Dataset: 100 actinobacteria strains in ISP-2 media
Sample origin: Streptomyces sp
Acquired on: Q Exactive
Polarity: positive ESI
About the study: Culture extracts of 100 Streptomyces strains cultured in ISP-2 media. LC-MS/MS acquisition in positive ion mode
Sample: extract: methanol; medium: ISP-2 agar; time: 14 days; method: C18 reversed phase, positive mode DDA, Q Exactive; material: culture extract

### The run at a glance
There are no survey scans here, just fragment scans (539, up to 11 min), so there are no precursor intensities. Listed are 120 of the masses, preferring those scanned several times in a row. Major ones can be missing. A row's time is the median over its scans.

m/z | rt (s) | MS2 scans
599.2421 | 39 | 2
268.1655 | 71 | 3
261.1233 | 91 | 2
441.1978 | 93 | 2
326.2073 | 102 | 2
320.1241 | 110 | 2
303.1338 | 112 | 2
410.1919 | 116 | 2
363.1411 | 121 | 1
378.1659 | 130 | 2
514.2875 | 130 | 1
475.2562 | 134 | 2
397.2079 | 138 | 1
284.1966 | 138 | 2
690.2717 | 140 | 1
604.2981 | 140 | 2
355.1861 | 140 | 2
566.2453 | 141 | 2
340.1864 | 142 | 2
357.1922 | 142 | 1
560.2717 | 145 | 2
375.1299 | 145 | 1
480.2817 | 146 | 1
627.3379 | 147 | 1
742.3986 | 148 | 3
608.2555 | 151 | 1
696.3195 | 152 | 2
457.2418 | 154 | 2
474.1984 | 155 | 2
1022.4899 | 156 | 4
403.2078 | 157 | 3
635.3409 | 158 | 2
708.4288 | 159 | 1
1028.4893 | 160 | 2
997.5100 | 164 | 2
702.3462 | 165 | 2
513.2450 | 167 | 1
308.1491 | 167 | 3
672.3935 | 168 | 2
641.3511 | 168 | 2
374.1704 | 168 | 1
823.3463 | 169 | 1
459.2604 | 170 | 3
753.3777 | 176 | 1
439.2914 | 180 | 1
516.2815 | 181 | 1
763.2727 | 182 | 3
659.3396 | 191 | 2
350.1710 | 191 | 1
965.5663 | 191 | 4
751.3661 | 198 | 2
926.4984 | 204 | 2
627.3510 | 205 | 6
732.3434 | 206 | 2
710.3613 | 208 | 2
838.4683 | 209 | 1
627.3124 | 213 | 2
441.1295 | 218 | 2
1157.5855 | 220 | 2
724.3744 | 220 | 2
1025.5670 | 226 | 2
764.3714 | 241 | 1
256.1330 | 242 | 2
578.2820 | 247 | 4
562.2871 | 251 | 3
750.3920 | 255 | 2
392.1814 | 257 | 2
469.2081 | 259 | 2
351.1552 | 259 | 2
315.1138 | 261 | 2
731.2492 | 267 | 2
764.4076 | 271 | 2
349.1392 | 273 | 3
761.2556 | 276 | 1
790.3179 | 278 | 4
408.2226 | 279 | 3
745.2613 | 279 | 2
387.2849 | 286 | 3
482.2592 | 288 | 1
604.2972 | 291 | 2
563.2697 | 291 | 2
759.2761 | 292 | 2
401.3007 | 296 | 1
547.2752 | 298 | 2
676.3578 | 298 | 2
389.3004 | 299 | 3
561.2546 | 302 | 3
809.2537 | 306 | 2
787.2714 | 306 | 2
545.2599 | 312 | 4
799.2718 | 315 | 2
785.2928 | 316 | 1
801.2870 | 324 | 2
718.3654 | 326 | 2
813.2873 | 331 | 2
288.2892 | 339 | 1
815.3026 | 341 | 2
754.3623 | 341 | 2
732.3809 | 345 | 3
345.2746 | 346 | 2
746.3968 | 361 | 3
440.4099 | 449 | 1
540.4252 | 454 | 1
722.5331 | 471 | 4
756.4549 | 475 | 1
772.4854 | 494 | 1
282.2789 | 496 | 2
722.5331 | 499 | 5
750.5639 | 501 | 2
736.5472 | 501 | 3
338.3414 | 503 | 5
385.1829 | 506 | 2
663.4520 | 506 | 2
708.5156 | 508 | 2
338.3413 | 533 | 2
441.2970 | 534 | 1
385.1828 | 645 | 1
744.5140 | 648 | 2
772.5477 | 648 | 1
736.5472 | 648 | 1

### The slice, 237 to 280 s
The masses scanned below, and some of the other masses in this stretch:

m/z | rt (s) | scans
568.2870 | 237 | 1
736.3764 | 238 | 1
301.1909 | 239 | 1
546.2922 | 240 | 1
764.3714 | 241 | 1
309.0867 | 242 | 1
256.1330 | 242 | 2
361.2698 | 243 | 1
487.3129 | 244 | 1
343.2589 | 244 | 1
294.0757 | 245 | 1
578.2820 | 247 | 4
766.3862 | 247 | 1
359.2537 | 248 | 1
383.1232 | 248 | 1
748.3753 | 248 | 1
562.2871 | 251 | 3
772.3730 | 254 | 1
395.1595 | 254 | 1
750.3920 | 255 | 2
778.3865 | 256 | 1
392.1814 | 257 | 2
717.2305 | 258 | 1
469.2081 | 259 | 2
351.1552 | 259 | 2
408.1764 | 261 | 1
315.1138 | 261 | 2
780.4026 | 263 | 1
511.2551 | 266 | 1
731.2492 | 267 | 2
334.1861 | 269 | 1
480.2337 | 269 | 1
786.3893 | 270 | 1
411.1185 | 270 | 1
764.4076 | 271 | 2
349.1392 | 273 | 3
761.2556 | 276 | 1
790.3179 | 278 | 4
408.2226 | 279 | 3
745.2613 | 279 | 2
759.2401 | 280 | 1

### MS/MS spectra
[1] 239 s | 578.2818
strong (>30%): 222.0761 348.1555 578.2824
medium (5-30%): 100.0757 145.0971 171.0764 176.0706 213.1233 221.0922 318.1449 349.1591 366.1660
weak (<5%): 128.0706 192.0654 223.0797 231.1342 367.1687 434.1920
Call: By mass alone: 171.0764 C7H11N2O3+, 145.0971 C6H13N2O2+.

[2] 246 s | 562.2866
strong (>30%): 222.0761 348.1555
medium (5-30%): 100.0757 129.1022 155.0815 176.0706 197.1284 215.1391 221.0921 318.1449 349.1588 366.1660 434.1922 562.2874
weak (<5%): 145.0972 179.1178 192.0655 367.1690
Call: Ion formula probably C27H40N5O8+. Confidence 0.81.
Fragment ions: 562.2874 = C27H40N5O8+ precursor; 434.1922 = C21H28N3O7+; 366.1660 = C17H24N3O6+; 348.1555 = C17H22N3O5+; 318.1449 = C16H20N3O4+; 222.0761 = C11H12NO4+; 221.0921 = C11H13N2O3+; 215.1391 = C10H19N2O3+; 197.1284 = C10H17N2O2+; 192.0655 = C10H10NO3+; 176.0706 = C10H10NO2+; 155.0815 = C7H11N2O2+; 129.1022 = C6H13N2O+; 100.0757 = C5H10NO+

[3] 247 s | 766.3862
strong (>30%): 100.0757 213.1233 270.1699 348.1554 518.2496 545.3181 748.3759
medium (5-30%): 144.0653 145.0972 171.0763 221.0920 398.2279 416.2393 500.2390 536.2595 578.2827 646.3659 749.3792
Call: Precursor loses H2O to 748.3759. By mass alone: 171.0763 C7H11N2O3+, 145.0972 C6H13N2O2+, 144.0653 C6H10NO3+.

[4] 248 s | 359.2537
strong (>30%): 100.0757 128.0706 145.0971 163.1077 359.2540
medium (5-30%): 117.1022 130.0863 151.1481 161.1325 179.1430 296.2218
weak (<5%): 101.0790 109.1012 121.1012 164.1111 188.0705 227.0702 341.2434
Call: Likely formula C18H34N2O5 ([M+H]+, ion C18H35N2O5+). Confidence 0.92.
Fragment ions: 359.2540 = C18H35N2O5+ precursor; 296.2218 = C17H30NO3+ loss of CH5NO2; 188.0705 = C11H10NO2+; 179.1430 = C12H19O+; 163.1077 = C6H15N2O3+; 161.1325 = C12H17+; 151.1481 = C11H19+; 145.0971 = C6H13N2O2+; 130.0863 = C6H12NO2+; 128.0706 = C6H10NO2+; 117.1022 = C5H13N2O+; 100.0757 = C5H10NO+

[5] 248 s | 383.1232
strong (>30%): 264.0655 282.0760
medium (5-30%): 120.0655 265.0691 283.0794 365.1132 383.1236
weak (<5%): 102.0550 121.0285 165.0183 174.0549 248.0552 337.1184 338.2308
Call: Likely formula C20H18N2O6 ([M+H]+, ion C20H19N2O6+). Confidence 0.99.
Fragment ions: 383.1236 = C20H19N2O6+ precursor; 365.1132 = C20H17N2O5+ loss of H2O; 282.0760 = C16H12NO4+; 264.0655 = C16H10NO3+; 248.0552 = C12H10NO5+; 165.0183 = C8H5O4+; 120.0655 = C4H10NO3+

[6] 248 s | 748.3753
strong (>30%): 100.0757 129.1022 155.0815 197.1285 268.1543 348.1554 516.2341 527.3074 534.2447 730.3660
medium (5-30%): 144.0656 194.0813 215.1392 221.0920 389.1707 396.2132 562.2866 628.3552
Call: Ion formula probably C36H54N5O12+. Confidence 0.58.
Fragment ions: 730.3660 = C36H52N5O11+ loss of H2O; 628.3552 = C29H50N5O10+; 534.2447 = C26H36N3O9+; 516.2341 = C26H34N3O8+; 396.2132 = C19H30N3O6+; 389.1707 = C20H25N2O6+; 348.1554 = C17H22N3O5+; 221.0920 = C11H13N2O3+; 215.1392 = C10H19N2O3+; 197.1285 = C10H17N2O2+; 194.0813 = C10H12NO3+; 155.0815 = C7H11N2O2+; 144.0656 = C6H10NO3+; 129.1022 = C6H13N2O+; 100.0757 = C5H10NO+

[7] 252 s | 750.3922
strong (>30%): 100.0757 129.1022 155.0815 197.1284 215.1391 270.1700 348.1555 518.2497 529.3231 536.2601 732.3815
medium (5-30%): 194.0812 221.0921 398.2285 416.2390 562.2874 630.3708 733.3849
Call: Likely formula C36H55N5O12 ([M+H]+, ion C36H56N5O12+). Confidence 0.95.
Fragment ions: 732.3815 = C36H54N5O11+ loss of H2O; 630.3708 = C29H52N5O10+; 536.2601 = C26H38N3O9+; 518.2497 = C26H36N3O8+; 416.2390 = C19H34N3O7+; 398.2285 = C19H32N3O6+; 348.1555 = C17H22N3O5+; 221.0921 = C11H13N2O3+; 215.1391 = C10H19N2O3+; 197.1284 = C10H17N2O2+; 194.0812 = C10H12NO3+; 155.0815 = C7H11N2O2+; 129.1022 = C6H13N2O+; 100.0757 = C5H10NO+

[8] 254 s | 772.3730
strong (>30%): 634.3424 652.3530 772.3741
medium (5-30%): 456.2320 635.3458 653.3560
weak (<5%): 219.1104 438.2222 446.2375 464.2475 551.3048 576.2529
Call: Comes out with scan 7, and together they fit one molecule, C36H55N5O12, as [M+H]+ there and [M+Na]+ here. So this ion is probably C36H55N5NaO12+.

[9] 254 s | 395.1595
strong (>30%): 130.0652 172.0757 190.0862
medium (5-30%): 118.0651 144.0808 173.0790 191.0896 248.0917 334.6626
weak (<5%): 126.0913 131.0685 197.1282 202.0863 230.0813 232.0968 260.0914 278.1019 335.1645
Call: Likely formula C22H22N2O5 ([M+H]+, ion C22H23N2O5+). Confidence 0.94.
Structure candidates for C22H22N2O5 [M+H]+, most likely first: O=C(O)C(O)Cc1c(C(c2c[nH]c3ccccc23)C(O)CO)[nH]c2ccccc12 (in silico), p=13%; something else, p=87%
Fragment ions: 248.0917 = C13H14NO4+; 230.0813 = C13H12NO3+; 202.0863 = C12H12NO2+; 190.0862 = C11H12NO2+; 172.0757 = C11H10NO+; 144.0808 = C10H10N+; 130.0652 = C9H8N+; 118.0651 = C8H8N+

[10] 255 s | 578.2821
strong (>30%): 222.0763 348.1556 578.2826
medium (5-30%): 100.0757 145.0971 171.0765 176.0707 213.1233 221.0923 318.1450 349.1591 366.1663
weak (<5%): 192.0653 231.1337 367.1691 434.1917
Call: By mass alone: 171.0765 C7H11N2O3+, 145.0971 C6H13N2O2+.

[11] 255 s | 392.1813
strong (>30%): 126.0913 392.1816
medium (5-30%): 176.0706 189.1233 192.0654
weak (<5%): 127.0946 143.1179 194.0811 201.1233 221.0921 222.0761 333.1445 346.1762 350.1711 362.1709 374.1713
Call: Likely formula C19H25N3O6 ([M+H]+, ion C19H26N3O6+). Confidence 0.80. Likely class: Carboxylic acids and derivatives.
Fragment ions: 392.1816 = C19H26N3O6+ precursor; 362.1709 = C18H24N3O5+ loss of CH2O; 350.1711 = C17H24N3O5+ loss of C2H2O; 346.1762 = C18H24N3O4+ loss of CH2O2; 222.0761 = C11H12NO4+; 221.0921 = C11H13N2O3+; 194.0811 = C10H12NO3+; 192.0654 = C10H10NO3+; 189.1233 = C8H17N2O3+; 176.0706 = C10H10NO2+; 126.0913 = C7H12NO+

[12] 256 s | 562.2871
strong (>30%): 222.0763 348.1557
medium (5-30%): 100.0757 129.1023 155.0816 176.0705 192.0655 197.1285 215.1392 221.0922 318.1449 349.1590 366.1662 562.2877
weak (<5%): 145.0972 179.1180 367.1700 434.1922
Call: Ion formula probably C27H40N5O8+. Confidence 0.81.
Fragment ions: 562.2877 = C27H40N5O8+ precursor; 434.1922 = C21H28N3O7+; 366.1662 = C17H24N3O6+; 348.1557 = C17H22N3O5+; 318.1449 = C16H20N3O4+; 221.0922 = C11H13N2O3+; 215.1392 = C10H19N2O3+; 197.1285 = C10H17N2O2+; 192.0655 = C10H10NO3+; 176.0705 = C10H10NO2+; 155.0816 = C7H11N2O2+; 129.1023 = C6H13N2O+; 100.0757 = C5H10NO+

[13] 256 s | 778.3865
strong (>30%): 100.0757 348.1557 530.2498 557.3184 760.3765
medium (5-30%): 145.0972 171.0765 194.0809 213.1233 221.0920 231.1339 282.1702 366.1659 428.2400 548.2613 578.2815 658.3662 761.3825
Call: Precursor loses H2O to 760.3765. By mass alone: 171.0765 C7H11N2O3+, 145.0972 C6H13N2O2+.

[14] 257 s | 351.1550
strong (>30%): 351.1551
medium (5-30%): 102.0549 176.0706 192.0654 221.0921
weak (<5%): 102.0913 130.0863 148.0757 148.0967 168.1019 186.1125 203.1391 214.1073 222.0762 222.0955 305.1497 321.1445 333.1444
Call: Composition C17H23N2O6+; not identified further. Confidence 0.99. Likely class: Carboxylic acids and derivatives.
Fragment ions: 351.1551 = C17H23N2O6+ precursor; 333.1444 = C17H21N2O5+ loss of H2O; 321.1445 = C16H21N2O5+ loss of CH2O; 305.1497 = C16H21N2O4+ loss of CH2O2; 222.0762 = C11H12NO4+; 221.0921 = C11H13N2O3+; 214.1073 = C10H16NO4+; 203.1391 = C9H19N2O3+; 192.0654 = C10H10NO3+; 186.1125 = C9H16NO3+; 176.0706 = C10H10NO2+; 168.1019 = C9H14NO2+; 148.0967 = C6H14NO3+; 148.0757 = C9H10NO+; 130.0863 = C6H12NO2+; 102.0549 = C4H8NO2+

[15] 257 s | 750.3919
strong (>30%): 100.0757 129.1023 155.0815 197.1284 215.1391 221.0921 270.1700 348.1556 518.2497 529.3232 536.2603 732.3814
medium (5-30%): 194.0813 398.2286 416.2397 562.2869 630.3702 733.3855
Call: Likely formula C36H55N5O12 ([M+H]+, ion C36H56N5O12+). Confidence 0.95.
Fragment ions: 732.3814 = C36H54N5O11+ loss of H2O; 630.3702 = C29H52N5O10+; 536.2603 = C26H38N3O9+; 518.2497 = C26H36N3O8+; 416.2397 = C19H34N3O7+; 398.2286 = C19H32N3O6+; 348.1556 = C17H22N3O5+; 221.0921 = C11H13N2O3+; 215.1391 = C10H19N2O3+; 197.1284 = C10H17N2O2+; 194.0813 = C10H12NO3+; 155.0815 = C7H11N2O2+; 129.1023 = C6H13N2O+; 100.0757 = C5H10NO+

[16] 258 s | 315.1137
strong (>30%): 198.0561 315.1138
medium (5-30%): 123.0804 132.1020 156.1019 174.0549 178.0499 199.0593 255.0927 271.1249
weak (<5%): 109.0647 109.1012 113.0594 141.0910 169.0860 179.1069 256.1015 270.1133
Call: Ion formula probably C17H16FN2O3+. A better scan would help confirm this. Confidence 0.70.
Fragment ions: 315.1138 = C17H16FN2O3+ precursor; 271.1249 = C16H16FN2O+ loss of CO2; 255.0927 = C15H12FN2O+ loss of C2H4O2; 178.0499 = C9H8NO3+; 174.0549 = C10H8NO2+; 123.0804 = C8H11O+

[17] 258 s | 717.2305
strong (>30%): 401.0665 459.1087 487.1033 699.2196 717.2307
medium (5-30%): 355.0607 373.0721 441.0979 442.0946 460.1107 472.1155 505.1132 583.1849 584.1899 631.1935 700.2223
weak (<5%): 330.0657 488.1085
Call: Precursor loses H2O to 699.2196. Ranked ion formulas (unconfirmed): C25H41N4O20+ 0.23.

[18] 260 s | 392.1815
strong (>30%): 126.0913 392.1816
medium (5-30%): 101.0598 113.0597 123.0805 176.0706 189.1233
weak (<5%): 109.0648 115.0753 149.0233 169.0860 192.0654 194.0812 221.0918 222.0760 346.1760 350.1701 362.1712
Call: Likely formula C19H25N3O6 ([M+H]+, ion C19H26N3O6+). Confidence 0.78. Likely class: Carboxylic acids and derivatives.
Fragment ions: 392.1816 = C19H26N3O6+ precursor; 362.1712 = C18H24N3O5+ loss of CH2O; 350.1701 = C17H24N3O5+ loss of C2H2O; 346.1760 = C18H24N3O4+ loss of CH2O2; 222.0760 = C11H12NO4+; 221.0918 = C11H13N2O3+; 194.0812 = C10H12NO3+; 192.0654 = C10H10NO3+; 189.1233 = C8H17N2O3+; 176.0706 = C10H10NO2+; 169.0860 = C9H13O3+; 149.0233 = C8H5O3+; 126.0913 = C7H12NO+; 123.0805 = C8H11O+; 115.0753 = C6H11O2+; 113.0597 = C6H9O2+; 109.0648 = C7H9O+; 101.0598 = C5H9O2+

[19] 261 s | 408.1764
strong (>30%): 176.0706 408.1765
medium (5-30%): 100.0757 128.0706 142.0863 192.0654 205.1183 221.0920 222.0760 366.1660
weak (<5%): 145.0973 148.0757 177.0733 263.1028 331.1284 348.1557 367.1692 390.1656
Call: Likely formula C19H25N3O7 ([M+H]+, ion C19H26N3O7+). Confidence 0.97. Likely class: Carboxylic acids and derivatives.
Structure candidates for C19H25N3O7 [M+H]+, most likely first: CC(=O)N(O)CCCCC(NC(=O)C1N=C(c2ccccc2O)OC1C)C(=O)O (in silico), p=21%; something else, p=79%
Fragment ions: 408.1765 = C19H26N3O7+ precursor; 390.1656 = C19H24N3O6+ loss of H2O; 366.1660 = C17H24N3O6+ loss of C2H2O; 348.1557 = C17H22N3O5+ loss of C2H4O2; 331.1284 = C17H19N2O5+ loss of C2H7NO2; 263.1028 = C13H15N2O4+; 222.0760 = C11H12NO4+; 221.0920 = C11H13N2O3+; 205.1183 = C8H17N2O4+; 192.0654 = C10H10NO3+; 176.0706 = C10H10NO2+; 148.0757 = C9H10NO+; 145.0973 = C6H13N2O2+; 142.0863 = C7H12NO2+; 128.0706 = C6H10NO2+; 100.0757 = C5H10NO+

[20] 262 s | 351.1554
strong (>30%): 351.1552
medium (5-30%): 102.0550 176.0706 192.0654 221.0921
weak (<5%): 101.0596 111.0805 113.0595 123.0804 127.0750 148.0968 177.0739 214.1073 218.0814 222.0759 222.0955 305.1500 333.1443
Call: Composition C17H23N2O6+; not identified further. Confidence 0.99. Likely class: Carboxylic acids and derivatives.
Fragment ions: 351.1552 = C17H23N2O6+ precursor; 333.1443 = C17H21N2O5+ loss of H2O; 305.1500 = C16H21N2O4+ loss of CH2O2; 222.0759 = C11H12NO4+; 221.0921 = C11H13N2O3+; 218.0814 = C12H12NO3+; 214.1073 = C10H16NO4+; 192.0654 = C10H10NO3+; 176.0706 = C10H10NO2+; 148.0968 = C6H14NO3+; 127.0750 = C7H11O2+; 123.0804 = C8H11O+; 113.0595 = C6H9O2+; 111.0805 = C7H11O+; 102.0550 = C4H8NO2+; 101.0596 = C5H9O2+

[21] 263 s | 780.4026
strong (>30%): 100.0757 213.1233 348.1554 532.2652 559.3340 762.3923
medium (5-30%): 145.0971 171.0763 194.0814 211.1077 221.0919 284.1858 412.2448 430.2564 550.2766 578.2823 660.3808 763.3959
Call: Precursor loses H2O to 762.3923. By mass alone: 171.0763 C7H11N2O3+, 145.0971 C6H13N2O2+.

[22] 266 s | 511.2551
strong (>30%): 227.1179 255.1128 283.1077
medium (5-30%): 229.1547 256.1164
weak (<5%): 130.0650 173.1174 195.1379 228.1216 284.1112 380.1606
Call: Likely formula C27H34N4O6 ([M+H]+, ion C27H35N4O6+). Confidence 0.95.
Fragment ions: 283.1077 = C16H15N2O3+; 255.1128 = C15H15N2O2+; 229.1547 = C11H21N2O3+; 227.1179 = C14H15N2O+

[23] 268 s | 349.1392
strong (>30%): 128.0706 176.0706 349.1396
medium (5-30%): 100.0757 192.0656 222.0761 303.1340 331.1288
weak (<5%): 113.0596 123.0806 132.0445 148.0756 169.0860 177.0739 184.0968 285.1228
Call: Likely formula C17H20N2O6 ([M+H]+, ion C17H21N2O6+). Confidence 0.86.
Fragment ions: 349.1396 = C17H21N2O6+ precursor; 331.1288 = C17H19N2O5+ loss of H2O; 303.1340 = C16H19N2O4+ loss of CH2O2; 222.0761 = C11H12NO4+; 192.0656 = C10H10NO3+; 176.0706 = C10H10NO2+; 132.0445 = C8H6NO+; 128.0706 = C6H10NO2+; 100.0757 = C5H10NO+

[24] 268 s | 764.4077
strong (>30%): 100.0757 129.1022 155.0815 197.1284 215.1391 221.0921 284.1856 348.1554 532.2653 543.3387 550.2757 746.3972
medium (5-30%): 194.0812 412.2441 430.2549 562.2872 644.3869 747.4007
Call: Precursor loses H2O to 746.3972.

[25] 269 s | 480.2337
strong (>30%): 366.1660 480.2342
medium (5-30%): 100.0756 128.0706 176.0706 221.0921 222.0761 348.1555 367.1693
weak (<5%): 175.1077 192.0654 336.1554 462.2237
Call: Ranked ion formulas (unconfirmed): C23H34N3O8+ 0.49.

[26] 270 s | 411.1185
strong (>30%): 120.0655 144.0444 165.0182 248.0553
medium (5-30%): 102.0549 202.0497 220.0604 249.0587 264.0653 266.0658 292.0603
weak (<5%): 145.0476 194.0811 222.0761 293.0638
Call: Ranked ion formulas (unconfirmed): C21H19N2O7+ 0.79. If right, neutral C21H18N2O7, [M+H]+. Under C21H19N2O7+: fragment formulas: 292.0603 C17H10NO4+, 266.0658 C12H12NO6+, 264.0653 C16H10NO3+, 248.0553 C12H10NO5+, 220.0604 C11H10NO4+, 202.0497 C11H8NO3+, 165.0182 C8H5O4+, 144.0444 C9H6NO+, 120.0655 C4H10NO3+, 102.0549 C4H8NO2+.

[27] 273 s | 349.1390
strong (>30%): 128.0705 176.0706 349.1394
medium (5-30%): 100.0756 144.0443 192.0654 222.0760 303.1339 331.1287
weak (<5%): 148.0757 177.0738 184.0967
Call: Likely formula C17H20N2O6 ([M+H]+, ion C17H21N2O6+). Confidence 0.86.
Fragment ions: 349.1394 = C17H21N2O6+ precursor; 331.1287 = C17H19N2O5+ loss of H2O; 303.1339 = C16H19N2O4+ loss of CH2O2; 222.0760 = C11H12NO4+; 192.0654 = C10H10NO3+; 176.0706 = C10H10NO2+; 144.0443 = C9H6NO+; 128.0705 = C6H10NO2+; 100.0756 = C5H10NO+

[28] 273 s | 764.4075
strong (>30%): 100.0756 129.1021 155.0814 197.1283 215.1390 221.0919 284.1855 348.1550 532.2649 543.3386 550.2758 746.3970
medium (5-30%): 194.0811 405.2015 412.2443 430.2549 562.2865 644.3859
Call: Precursor loses H2O to 746.3970.

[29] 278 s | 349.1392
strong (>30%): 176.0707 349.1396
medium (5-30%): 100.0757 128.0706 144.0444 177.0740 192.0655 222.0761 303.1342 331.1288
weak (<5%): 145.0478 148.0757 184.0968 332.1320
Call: Likely formula C17H20N2O6 ([M+H]+, ion C17H21N2O6+). Confidence 0.86.
Fragment ions: 349.1396 = C17H21N2O6+ precursor; 331.1288 = C17H19N2O5+ loss of H2O; 303.1342 = C16H19N2O4+ loss of CH2O2; 222.0761 = C11H12NO4+; 192.0655 = C10H10NO3+; 176.0707 = C10H10NO2+; 144.0444 = C9H6NO+; 128.0706 = C6H10NO2+; 100.0757 = C5H10NO+

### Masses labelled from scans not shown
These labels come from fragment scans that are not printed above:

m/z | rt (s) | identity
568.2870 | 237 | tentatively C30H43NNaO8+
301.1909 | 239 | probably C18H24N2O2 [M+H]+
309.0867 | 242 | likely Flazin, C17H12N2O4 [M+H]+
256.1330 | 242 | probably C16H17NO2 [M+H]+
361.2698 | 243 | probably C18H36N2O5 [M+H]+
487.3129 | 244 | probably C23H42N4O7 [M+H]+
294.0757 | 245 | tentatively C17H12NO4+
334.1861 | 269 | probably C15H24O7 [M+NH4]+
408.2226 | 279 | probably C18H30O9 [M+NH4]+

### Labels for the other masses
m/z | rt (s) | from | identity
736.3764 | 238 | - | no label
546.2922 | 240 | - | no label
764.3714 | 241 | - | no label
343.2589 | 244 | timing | probably [M+H-H2O]+ of the molecule that gives 361.2698 (C18H36N2O5)
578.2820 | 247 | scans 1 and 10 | no label
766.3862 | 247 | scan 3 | no label
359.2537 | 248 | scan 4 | probably C18H34N2O5 [M+H]+
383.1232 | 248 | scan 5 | probably C20H18N2O6 [M+H]+
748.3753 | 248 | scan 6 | tentatively C36H54N5O12+
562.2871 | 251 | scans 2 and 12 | tentatively C27H40N5O8+
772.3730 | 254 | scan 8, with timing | probably [M+Na]+ of the molecule that gives 750.3920 (C36H55N5O12)
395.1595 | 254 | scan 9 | probably C22H22N2O5 [M+H]+
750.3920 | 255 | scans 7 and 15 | probably C36H55N5O12 [M+H]+
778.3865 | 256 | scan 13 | no label
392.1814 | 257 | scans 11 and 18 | probably C19H25N3O6 [M+H]+
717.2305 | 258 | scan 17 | no label
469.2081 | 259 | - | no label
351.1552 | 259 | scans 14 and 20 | C17H23N2O6+
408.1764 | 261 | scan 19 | probably C19H25N3O7 [M+H]+
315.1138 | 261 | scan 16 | tentatively C17H16FN2O3+
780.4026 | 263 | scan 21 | no label
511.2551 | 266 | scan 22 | probably C27H34N4O6 [M+H]+
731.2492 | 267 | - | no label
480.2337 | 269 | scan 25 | no label
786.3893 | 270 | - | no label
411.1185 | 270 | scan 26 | no label
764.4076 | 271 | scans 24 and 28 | no label
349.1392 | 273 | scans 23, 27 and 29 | probably C17H20N2O6 [M+H]+
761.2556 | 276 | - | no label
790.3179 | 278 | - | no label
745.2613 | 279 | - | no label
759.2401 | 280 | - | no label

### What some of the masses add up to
- At 243 s, 2 masses probably come from one molecule, C18H36N2O5: 361.2698 [M+H]+ and 343.2589 [M+H-H2O]+.
- At 255 s, 2 masses probably come from one molecule, C36H55N5O12: 750.3920 [M+H]+ and 772.3730 [M+Na]+.